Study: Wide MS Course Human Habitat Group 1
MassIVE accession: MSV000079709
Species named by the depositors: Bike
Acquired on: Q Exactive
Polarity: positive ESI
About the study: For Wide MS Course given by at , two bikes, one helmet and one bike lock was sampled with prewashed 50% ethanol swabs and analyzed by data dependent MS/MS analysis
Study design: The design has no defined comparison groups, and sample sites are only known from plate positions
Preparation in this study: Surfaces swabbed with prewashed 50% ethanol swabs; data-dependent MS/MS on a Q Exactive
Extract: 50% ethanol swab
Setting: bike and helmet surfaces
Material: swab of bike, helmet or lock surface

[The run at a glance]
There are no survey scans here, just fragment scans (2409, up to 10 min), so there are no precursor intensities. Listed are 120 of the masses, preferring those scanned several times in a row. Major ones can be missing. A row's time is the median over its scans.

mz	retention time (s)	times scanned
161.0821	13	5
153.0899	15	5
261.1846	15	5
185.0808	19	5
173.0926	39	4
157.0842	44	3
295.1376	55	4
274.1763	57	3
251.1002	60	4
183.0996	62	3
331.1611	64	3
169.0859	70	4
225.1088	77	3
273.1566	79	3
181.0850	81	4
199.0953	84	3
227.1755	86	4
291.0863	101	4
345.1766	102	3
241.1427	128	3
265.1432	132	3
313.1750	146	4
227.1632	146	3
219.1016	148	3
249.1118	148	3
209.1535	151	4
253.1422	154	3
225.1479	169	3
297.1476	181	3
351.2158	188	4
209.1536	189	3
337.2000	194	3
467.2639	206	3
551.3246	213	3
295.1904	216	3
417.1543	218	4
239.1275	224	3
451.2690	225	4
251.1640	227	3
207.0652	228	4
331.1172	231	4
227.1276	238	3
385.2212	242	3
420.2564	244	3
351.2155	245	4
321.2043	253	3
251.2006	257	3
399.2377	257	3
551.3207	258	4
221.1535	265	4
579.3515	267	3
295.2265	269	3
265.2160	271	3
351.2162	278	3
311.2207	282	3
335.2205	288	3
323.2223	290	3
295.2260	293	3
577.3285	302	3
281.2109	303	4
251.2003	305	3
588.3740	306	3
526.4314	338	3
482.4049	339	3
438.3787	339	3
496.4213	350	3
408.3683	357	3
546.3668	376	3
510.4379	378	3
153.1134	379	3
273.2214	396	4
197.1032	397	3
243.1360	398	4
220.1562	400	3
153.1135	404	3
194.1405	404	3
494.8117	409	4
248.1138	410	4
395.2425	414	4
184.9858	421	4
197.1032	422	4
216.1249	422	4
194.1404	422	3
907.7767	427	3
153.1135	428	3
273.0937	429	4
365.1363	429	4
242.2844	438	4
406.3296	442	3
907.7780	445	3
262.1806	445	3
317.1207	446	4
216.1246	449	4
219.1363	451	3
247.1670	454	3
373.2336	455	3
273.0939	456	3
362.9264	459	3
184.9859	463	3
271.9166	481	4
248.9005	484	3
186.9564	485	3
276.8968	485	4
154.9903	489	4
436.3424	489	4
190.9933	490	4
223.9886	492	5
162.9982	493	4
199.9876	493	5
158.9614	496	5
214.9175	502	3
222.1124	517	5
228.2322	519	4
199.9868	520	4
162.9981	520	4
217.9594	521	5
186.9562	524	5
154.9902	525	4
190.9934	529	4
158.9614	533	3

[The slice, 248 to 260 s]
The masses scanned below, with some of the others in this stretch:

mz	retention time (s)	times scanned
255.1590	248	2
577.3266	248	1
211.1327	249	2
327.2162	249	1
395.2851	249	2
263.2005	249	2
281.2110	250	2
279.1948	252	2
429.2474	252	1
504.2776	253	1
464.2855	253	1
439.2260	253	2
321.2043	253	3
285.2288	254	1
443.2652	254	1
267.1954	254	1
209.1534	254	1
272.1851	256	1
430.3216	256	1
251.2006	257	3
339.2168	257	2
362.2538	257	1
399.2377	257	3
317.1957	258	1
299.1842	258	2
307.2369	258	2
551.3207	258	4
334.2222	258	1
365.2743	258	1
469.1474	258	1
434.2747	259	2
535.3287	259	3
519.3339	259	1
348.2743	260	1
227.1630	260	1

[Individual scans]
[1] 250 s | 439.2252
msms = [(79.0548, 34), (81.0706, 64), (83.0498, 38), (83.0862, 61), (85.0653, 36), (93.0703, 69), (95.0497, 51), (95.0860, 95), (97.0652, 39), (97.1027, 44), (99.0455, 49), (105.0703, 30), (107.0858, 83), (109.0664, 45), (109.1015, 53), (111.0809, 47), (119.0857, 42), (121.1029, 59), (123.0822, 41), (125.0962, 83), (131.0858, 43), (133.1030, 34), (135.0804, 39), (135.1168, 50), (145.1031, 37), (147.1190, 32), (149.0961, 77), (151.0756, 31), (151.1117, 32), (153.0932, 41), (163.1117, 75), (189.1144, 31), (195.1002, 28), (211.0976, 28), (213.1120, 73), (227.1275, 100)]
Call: Low-mass fragments fit 163.1117 C11H15O+, 151.1117 C10H15O+, 149.0961 C10H13O+, 135.1168 C10H15+, 135.0804 C9H11O+, 131.0858 C10H11+, 119.0857 C9H11+, 111.0809 C7H11O+, 109.1015 C8H13+, 107.0858 C8H11+, 105.0703 C8H9+, 97.0652 C6H9O+, 95.0860 C7H11+, 95.0497 C6H7O+, 93.0703 C7H9+, 85.0653 C5H9O+, 83.0862 C6H11+, 83.0498 C5H7O+, 81.0706 C6H9+, 79.0548 C6H7+. No formula scored well. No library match.

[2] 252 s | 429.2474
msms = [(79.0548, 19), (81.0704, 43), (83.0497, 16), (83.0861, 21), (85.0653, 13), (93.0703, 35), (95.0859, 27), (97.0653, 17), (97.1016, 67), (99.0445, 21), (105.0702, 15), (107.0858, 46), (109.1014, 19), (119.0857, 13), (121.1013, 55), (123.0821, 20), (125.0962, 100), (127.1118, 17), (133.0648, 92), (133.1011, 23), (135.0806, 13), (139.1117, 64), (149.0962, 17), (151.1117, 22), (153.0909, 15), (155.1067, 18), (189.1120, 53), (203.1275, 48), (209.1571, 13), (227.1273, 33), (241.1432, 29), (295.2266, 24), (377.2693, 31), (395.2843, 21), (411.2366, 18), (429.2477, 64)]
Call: Precursor ion composition C22H37O8+; no structure assigned.
Peaks:
- 429.2477 C22H37O8+ precursor
- 295.2266 C18H31O3+
- 241.1432 C13H21O4+
- 227.1273 C12H19O4+
- 203.1275 C10H19O4+
- 189.1120 C9H17O4+
- 155.1067 C9H15O2+
- 153.0909 C9H13O2+
- 151.1117 C10H15O+
- 149.0962 C10H13O+
- 139.1117 C9H15O+
- 135.0806 C9H11O+
- 133.1011 C10H13+
- 133.0648 C9H9O+
- 127.1118 C8H15O+
- 119.0857 C9H11+
- 109.1014 C8H13+
- 107.0858 C8H11+
- 105.0702 C8H9+
- 99.0445 C5H7O2+
- 97.1016 C7H13+
- 97.0653 C6H9O+
- 95.0859 C7H11+
- 93.0703 C7H9+
- 85.0653 C5H9O+
- 83.0861 C6H11+
- 83.0497 C5H7O+
- 81.0704 C6H9+
- 79.0548 C6H7+

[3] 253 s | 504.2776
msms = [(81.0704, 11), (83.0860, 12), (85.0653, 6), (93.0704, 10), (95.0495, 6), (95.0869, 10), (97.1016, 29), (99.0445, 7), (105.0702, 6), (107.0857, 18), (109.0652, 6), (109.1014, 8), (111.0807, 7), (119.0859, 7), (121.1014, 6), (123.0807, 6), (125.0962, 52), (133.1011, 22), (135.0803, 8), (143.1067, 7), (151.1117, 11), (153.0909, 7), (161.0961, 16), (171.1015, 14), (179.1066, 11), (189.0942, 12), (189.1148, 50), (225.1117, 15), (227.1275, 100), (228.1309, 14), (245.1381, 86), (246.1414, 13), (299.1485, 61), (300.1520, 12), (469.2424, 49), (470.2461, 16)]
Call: Neutral losses: H2O + NH3 to 469.2424. Low-mass fragments fit 171.1015 C9H15O3+, 151.1117 C10H15O+, 143.1067 C8H15O2+, 135.0803 C9H11O+, 133.1011 C10H13+, 119.0859 C9H11+, 111.0807 C7H11O+, 109.1014 C8H13+, 109.0652 C7H9O+, 107.0857 C8H11+, 105.0702 C8H9+, 99.0445 C5H7O2+, 97.1016 C7H13+, 95.0495 C6H7O+, 93.0704 C7H9+, 85.0653 C5H9O+, 83.0860 C6H11+, 81.0704 C6H9+. No formula scored well. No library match.

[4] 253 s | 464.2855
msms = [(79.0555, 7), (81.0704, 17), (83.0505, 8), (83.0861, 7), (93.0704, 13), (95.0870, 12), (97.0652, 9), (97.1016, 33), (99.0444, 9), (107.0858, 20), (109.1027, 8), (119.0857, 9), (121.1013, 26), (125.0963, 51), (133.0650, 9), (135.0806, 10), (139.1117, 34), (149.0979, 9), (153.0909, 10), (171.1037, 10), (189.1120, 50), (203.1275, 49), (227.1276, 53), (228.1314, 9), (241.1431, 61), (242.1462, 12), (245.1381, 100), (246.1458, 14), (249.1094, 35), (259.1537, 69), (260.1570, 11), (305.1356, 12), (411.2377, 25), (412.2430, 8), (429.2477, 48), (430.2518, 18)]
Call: Tentative composition C22H42NO9+.
Peaks:
- 429.2477 C22H37O8+ (loss of H2O + NH3)
- 411.2377 C22H35O7+ (loss of 2 H2O + NH3)
- 259.1537 C13H23O5+
- 245.1381 C12H21O5+
- 241.1431 C13H21O4+
- 227.1276 C12H19O4+
- 203.1275 C10H19O4+
- 189.1120 C9H17O4+
- 171.1037 C12H13N+•
- 153.0909 C9H13O2+
- 139.1117 C9H15O+
- 135.0806 C9H11O+
- 133.0650 C9H9O+
- 119.0857 C9H11+
- 107.0858 C8H11+
- 99.0444 C5H7O2+
- 97.1016 C7H13+
- 97.0652 C6H9O+
- 93.0704 C7H9+
- 83.0861 C6H11+
- 81.0704 C6H9+

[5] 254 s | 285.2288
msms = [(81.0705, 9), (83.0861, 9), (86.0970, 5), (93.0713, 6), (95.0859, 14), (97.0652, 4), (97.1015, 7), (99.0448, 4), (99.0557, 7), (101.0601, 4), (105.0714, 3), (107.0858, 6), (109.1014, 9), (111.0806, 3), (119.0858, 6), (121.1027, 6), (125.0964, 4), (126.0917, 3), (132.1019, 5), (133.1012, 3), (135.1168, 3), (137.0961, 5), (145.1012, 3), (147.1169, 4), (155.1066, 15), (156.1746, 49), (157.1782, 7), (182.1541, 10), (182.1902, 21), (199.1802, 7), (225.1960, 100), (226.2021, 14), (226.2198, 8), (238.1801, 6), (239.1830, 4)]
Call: Low-mass fragments fit 156.1746 C10H22N+, 119.0858 C9H11+, 109.1014 C8H13+, 107.0858 C8H11+, 99.0557 C4H7N2O+, 97.1015 C7H13+, 95.0859 C7H11+, 86.0970 C5H12N+, 83.0861 C6H11+, 81.0705 C6H9+. Candidate ion formulas, none certain: C14H29N4O2+, score 0.10. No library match.

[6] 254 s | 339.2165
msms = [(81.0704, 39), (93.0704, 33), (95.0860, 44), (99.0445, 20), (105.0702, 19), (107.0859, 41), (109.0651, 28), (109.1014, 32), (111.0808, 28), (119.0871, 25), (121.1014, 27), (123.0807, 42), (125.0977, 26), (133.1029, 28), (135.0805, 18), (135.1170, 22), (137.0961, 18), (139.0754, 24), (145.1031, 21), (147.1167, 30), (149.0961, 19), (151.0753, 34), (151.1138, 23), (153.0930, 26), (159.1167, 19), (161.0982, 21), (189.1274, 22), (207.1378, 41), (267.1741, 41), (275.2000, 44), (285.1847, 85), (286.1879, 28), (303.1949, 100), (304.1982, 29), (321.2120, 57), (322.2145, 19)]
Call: Composition C19H31O5+; not identified further.
Peaks:
- 303.1949 C19H27O3+ (loss of 2 H2O)
- 285.1847 C19H25O2+ (loss of 3 H2O)
- 275.2000 C18H27O2+ (loss of CH2O2 + H2O)
- 267.1741 C19H23O+
- 207.1378 C13H19O2+
- 189.1274 C13H17O+
- 159.1167 C12H15+
- 151.0753 C9H11O2+
- 149.0961 C10H13O+
- 147.1167 C11H15+
- 139.0754 C8H11O2+
- 137.0961 C9H13O+
- 135.1170 C10H15+
- 135.0805 C9H11O+
- 111.0808 C7H11O+
- 109.1014 C8H13+
- 109.0651 C7H9O+
- 107.0859 C8H11+
- 105.0702 C8H9+
- 99.0445 C5H7O2+
- 95.0860 C7H11+
- 93.0704 C7H9+
- 81.0704 C6H9+

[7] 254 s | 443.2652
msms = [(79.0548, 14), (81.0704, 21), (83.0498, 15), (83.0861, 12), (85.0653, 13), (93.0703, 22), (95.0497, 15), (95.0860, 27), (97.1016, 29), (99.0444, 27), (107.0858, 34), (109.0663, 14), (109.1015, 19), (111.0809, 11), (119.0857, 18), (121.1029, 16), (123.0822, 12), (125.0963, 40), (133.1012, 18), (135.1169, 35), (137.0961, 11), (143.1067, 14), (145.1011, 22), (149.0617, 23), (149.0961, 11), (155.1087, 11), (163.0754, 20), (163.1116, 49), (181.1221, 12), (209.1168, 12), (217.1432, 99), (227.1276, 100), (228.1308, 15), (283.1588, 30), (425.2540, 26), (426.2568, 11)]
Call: Likely formula C23H38O8 ([M+H]+, ion C23H39O8+).
Peaks:
- 425.2540 C23H37O7+ (loss of H2O)
- 227.1276 C12H19O4+
- 217.1432 C11H21O4+
- 209.1168 C12H17O3+
- 181.1221 C11H17O2+
- 163.1116 C11H15O+
- 163.0754 C10H11O2+
- 149.0961 C10H13O+
- 145.1011 C11H13+
- 143.1067 C8H15O2+
- 137.0961 C9H13O+
- 135.1169 C10H15+
- 133.1012 C10H13+
- 119.0857 C9H11+
- 111.0809 C7H11O+
- 109.1015 C8H13+
- 107.0858 C8H11+
- 99.0444 C5H7O2+
- 97.1016 C7H13+
- 95.0860 C7H11+
- 95.0497 C6H7O+
- 93.0703 C7H9+
- 85.0653 C5H9O+
- 83.0861 C6H11+
- 83.0498 C5H7O+
- 81.0704 C6H9+
- 79.0548 C6H7+

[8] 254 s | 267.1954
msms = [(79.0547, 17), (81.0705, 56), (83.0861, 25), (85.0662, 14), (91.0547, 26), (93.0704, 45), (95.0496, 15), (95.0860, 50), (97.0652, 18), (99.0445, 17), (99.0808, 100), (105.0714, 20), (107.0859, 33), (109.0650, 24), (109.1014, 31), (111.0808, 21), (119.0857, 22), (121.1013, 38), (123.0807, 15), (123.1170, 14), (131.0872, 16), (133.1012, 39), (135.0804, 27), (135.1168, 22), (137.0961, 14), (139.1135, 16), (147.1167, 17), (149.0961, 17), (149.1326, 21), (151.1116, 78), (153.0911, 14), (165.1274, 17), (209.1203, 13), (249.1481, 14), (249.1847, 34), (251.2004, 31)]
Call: Composition C16H27O3+; not identified further.
Peaks:
- 249.1847 C16H25O2+ (loss of H2O)
- 165.1274 C11H17O+
- 153.0911 C9H13O2+
- 151.1116 C10H15O+
- 149.1326 C11H17+
- 149.0961 C10H13O+
- 147.1167 C11H15+
- 137.0961 C9H13O+
- 135.1168 C10H15+
- 135.0804 C9H11O+
- 133.1012 C10H13+
- 123.1170 C9H15+
- 119.0857 C9H11+
- 111.0808 C7H11O+
- 109.1014 C8H13+
- 109.0650 C7H9O+
- 107.0859 C8H11+
- 99.0808 C6H11O+
- 99.0445 C5H7O2+
- 97.0652 C6H9O+
- 95.0860 C7H11+
- 95.0496 C6H7O+
- 93.0704 C7H9+
- 91.0547 C7H7+
- 83.0861 C6H11+
- 81.0705 C6H9+
- 79.0547 C6H7+

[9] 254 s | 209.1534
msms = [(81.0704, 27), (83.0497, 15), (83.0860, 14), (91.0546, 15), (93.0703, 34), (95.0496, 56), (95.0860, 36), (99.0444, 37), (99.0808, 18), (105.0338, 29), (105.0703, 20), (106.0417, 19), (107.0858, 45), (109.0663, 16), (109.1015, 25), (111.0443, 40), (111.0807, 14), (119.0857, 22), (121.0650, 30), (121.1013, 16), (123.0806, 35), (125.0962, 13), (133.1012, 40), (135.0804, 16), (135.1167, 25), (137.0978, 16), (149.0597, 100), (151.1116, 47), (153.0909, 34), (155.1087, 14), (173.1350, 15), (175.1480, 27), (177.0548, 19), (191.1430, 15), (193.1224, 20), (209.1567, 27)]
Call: Composition C13H21O2+; not identified further.
Peaks:
- 193.1224 C12H17O2+ (loss of CH4)
- 191.1430 C13H19O+ (loss of H2O)
- 153.0909 C9H13O2+ (loss of C4H8)
- 151.1116 C10H15O+ (loss of C3H6O)
- 135.1167 C10H15+ (loss of C3H6O2)
- 135.0804 C9H11O+ (loss of C4H10O)
- 133.1012 C10H13+ (loss of C3H8O2)
- 121.0650 C8H9O+ (loss of C5H12O)
- 119.0857 C9H11+ (loss of C4H10O2)
- 111.0807 C7H11O+ (loss of C6H10O)
- 111.0443 C6H7O2+ (loss of C7H14)
- 109.1015 C8H13+
- 107.0858 C8H11+
- 106.0417 C7H6O+•
- 105.0703 C8H9+
- 105.0338 C7H5O+
- 99.0808 C6H11O+
- 99.0444 C5H7O2+
- 95.0860 C7H11+
- 95.0496 C6H7O+
- 93.0703 C7H9+
- 91.0546 C7H7+
- 83.0860 C6H11+
- 83.0497 C5H7O+
- 81.0704 C6H9+

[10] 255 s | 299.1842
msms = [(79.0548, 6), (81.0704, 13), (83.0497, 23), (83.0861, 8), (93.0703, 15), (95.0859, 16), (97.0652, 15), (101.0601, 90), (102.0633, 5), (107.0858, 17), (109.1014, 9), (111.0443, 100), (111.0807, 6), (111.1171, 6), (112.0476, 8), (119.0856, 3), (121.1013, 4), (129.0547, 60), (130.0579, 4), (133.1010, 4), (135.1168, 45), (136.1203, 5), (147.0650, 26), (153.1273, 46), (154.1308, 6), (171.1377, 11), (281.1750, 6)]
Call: Composition C16H27O5+; not identified further.
Peaks:
- 281.1750 C16H25O4+ (loss of H2O)
- 171.1377 C10H19O2+
- 153.1273 C10H17O+
- 147.0650 C6H11O4+
- 135.1168 C10H15+
- 133.1010 C10H13+
- 129.0547 C6H9O3+
- 111.1171 C8H15+
- 111.0807 C7H11O+
- 111.0443 C6H7O2+
- 109.1014 C8H13+
- 107.0858 C8H11+
- 101.0601 C5H9O2+
- 97.0652 C6H9O+
- 95.0859 C7H11+
- 93.0703 C7H9+
- 83.0861 C6H11+
- 83.0497 C5H7O+
- 81.0704 C6H9+
- 79.0548 C6H7+

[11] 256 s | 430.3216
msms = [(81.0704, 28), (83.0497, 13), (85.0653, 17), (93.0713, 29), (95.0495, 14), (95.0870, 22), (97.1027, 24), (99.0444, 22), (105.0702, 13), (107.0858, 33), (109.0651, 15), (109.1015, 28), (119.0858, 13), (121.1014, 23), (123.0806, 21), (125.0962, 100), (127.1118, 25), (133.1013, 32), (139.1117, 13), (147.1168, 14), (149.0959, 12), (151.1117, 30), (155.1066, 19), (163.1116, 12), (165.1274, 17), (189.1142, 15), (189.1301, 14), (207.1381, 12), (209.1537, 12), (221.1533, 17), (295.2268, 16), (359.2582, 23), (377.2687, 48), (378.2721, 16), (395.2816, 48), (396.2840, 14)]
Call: Low-mass fragments fit 165.1274 C11H17O+, 163.1116 C11H15O+, 155.1066 C9H15O2+, 151.1117 C10H15O+, 149.0959 C10H13O+, 147.1168 C11H15+, 139.1117 C9H15O+, 133.1013 C10H13+, 127.1118 C8H15O+, 119.0858 C9H11+, 109.1015 C8H13+, 109.0651 C7H9O+, 107.0858 C8H11+, 105.0702 C8H9+, 99.0444 C5H7O2+, 95.0495 C6H7O+, 85.0653 C5H9O+, 83.0497 C5H7O+, 81.0704 C6H9+. No formula scored well. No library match.

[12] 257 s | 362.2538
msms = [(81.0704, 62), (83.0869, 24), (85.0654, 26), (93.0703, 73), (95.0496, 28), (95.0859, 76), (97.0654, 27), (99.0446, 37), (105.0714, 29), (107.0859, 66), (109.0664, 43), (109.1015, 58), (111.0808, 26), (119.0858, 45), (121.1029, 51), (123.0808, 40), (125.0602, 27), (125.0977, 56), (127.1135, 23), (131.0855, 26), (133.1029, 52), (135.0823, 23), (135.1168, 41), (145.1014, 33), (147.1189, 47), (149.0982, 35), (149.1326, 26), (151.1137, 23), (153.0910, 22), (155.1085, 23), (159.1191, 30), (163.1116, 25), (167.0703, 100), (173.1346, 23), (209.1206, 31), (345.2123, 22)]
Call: Likely formula C18H32O6 ([M+NH4]+, ion C18H36NO6+).
Peaks:
- 167.0703 C9H11O3+
- 163.1116 C11H15O+
- 153.0910 C9H13O2+
- 149.1326 C11H17+
- 145.1014 C11H13+
- 135.1168 C10H15+
- 131.0855 C10H11+
- 125.0602 C7H9O2+
- 119.0858 C9H11+
- 111.0808 C7H11O+
- 109.1015 C8H13+
- 107.0859 C8H11+
- 99.0446 C5H7O2+
- 97.0654 C6H9O+
- 95.0859 C7H11+
- 95.0496 C6H7O+
- 93.0703 C7H9+
- 85.0654 C5H9O+
- 81.0704 C6H9+

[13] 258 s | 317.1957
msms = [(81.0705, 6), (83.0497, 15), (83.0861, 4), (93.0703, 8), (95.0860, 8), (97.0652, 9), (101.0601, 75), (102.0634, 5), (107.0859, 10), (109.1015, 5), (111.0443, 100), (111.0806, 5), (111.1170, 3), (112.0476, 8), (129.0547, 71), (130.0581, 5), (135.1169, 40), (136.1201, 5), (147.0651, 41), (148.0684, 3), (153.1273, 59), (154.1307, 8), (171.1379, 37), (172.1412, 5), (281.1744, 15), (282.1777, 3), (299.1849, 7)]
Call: Likely formula C16H28O6 ([M+H]+, ion C16H29O6+).
Peaks:
- 299.1849 C16H27O5+ (loss of H2O)
- 281.1744 C16H25O4+ (loss of 2 H2O)
- 171.1379 C10H19O2+
- 153.1273 C10H17O+
- 147.0651 C6H11O4+
- 135.1169 C10H15+
- 129.0547 C6H9O3+
- 111.0806 C7H11O+
- 111.0443 C6H7O2+
- 109.1015 C8H13+
- 107.0859 C8H11+
- 101.0601 C5H9O2+
- 97.0652 C6H9O+
- 95.0860 C7H11+
- 93.0703 C7H9+
- 83.0497 C5H7O+
- 81.0705 C6H9+

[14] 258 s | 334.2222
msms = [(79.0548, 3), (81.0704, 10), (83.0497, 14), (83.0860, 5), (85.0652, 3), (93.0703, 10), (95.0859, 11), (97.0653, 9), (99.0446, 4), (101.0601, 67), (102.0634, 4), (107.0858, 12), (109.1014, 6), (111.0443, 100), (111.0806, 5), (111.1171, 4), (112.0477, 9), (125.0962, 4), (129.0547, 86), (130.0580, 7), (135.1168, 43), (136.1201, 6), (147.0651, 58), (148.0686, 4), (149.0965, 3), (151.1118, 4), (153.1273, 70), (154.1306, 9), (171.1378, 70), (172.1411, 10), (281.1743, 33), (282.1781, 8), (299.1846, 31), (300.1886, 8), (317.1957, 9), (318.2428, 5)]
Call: Appears at about the same time as scan 13, and together they fit one molecule, C16H28O6, as [M+H]+ there and [M+NH4]+ here. The ion is then C16H32NO6+.
Structure candidates for C16H28O6 [M+NH4]+, most likely first:
- O=C(O)CCCCCCCCCOC(=O)CCCCC(=O)O (in silico): 0.17
- none of these: 0.83
Peaks:
- 317.1957 C16H29O6+ (loss of NH3)
- 299.1846 C16H27O5+ (loss of H2O + NH3)
- 281.1743 C16H25O4+ (loss of 2 H2O + NH3)
- 171.1378 C10H19O2+
- 153.1273 C10H17O+
- 147.0651 C6H11O4+
- 135.1168 C10H15+
- 129.0547 C6H9O3+
- 111.0806 C7H11O+
- 111.0443 C6H7O2+
- 109.1014 C8H13+
- 107.0858 C8H11+
- 101.0601 C5H9O2+
- 97.0653 C6H9O+
- 95.0859 C7H11+
- 93.0703 C7H9+
- 83.0860 C6H11+
- 83.0497 C5H7O+
- 81.0704 C6H9+

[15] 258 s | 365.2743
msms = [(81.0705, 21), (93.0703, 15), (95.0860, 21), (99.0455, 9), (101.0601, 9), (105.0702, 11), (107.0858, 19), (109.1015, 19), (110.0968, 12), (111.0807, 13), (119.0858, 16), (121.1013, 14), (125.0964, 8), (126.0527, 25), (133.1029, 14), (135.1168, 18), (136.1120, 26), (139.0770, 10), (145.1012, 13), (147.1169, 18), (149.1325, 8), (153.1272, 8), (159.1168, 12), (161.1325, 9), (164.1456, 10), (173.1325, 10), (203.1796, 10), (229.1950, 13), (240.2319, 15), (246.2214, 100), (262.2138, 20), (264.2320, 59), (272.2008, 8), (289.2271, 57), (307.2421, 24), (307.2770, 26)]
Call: Low-mass fragments fit 161.1325 C12H17+, 159.1168 C12H15+, 153.1272 C10H17O+, 149.1325 C11H17+, 147.1169 C11H15+, 145.1012 C11H13+, 136.1120 C9H14N+, 135.1168 C10H15+, 119.0858 C9H11+, 111.0807 C7H11O+, 110.0968 C7H12N+, 109.1015 C8H13+, 107.0858 C8H11+, 105.0702 C8H9+, 101.0601 C5H9O2+, 95.0860 C7H11+, 93.0703 C7H9+, 81.0705 C6H9+. No formula scored well. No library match.

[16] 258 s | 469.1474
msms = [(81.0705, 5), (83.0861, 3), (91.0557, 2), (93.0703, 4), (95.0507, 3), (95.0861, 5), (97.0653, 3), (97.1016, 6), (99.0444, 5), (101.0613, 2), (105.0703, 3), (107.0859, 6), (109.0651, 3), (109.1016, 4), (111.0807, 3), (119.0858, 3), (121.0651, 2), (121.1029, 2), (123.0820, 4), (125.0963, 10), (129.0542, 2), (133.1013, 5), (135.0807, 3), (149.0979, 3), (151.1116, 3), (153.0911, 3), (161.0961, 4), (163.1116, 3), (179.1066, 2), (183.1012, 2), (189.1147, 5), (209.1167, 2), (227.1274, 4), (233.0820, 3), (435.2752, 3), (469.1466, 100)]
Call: Tentative composition C23H26NaO9+.
Peaks:
- 469.1466 C23H26NaO9+ precursor
- 233.0820 C13H13O4+
- 227.1274 C12H19O4+
- 209.1167 C12H17O3+
- 183.1012 C10H15O3+
- 179.1066 C11H15O2+
- 163.1116 C11H15O+
- 161.0961 C11H13O+
- 153.0911 C9H13O2+
- 151.1116 C10H15O+
- 135.0807 C9H11O+
- 133.1013 C10H13+
- 129.0542 C6H9O3+
- 121.0651 C8H9O+
- 119.0858 C9H11+
- 111.0807 C7H11O+
- 109.1016 C8H13+
- 109.0651 C7H9O+
- 107.0859 C8H11+
- 105.0703 C8H9+
- 99.0444 C5H7O2+
- 97.1016 C7H13+
- 97.0653 C6H9O+
- 95.0861 C7H11+
- 93.0703 C7H9+
- 83.0861 C6H11+
- 81.0705 C6H9+

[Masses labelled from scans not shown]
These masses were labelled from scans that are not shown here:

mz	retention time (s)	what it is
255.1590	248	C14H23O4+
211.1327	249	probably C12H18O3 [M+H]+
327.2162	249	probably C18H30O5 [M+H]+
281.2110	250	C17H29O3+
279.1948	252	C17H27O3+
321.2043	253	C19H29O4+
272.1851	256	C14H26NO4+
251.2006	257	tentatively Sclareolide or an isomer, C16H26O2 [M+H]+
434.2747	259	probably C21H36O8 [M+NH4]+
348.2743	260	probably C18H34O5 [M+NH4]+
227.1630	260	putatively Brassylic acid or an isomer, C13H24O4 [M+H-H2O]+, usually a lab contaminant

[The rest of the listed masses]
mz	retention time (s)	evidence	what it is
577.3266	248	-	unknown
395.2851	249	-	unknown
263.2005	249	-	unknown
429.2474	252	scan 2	C22H37O8+
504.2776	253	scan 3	unknown
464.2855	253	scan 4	tentatively C22H42NO9+
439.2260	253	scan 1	unknown
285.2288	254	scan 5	unknown
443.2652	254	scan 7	probably C23H38O8 [M+H]+
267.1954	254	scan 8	C16H27O3+
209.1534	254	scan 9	C13H21O2+
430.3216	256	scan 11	unknown
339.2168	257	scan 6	C19H31O5+
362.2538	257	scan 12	probably C18H32O6 [M+NH4]+
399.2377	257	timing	probably [M+H-H2O]+ of the molecule that gives 434.2747 (C21H36O8)
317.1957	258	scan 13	probably C16H28O6 [M+H]+
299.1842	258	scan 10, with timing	probably [M+H-H2O]+ of the molecule that gives 317.1957 (C16H28O6)
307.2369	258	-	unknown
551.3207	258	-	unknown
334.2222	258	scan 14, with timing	probably [M+NH4]+ of the molecule that gives 317.1957 (C16H28O6)
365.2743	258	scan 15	unknown
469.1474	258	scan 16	tentatively C23H26NaO9+
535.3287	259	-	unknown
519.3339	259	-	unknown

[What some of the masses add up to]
- At 258 s, 3 masses probably come from one molecule, C16H28O6: 317.1957 [M+H]+, 334.2222 [M+NH4]+ and 299.1842 [M+H-H2O]+.
- At 259 s, 2 masses probably come from one molecule, C21H36O8: 434.2747 [M+NH4]+ and 399.2377 [M+H-H2O]+.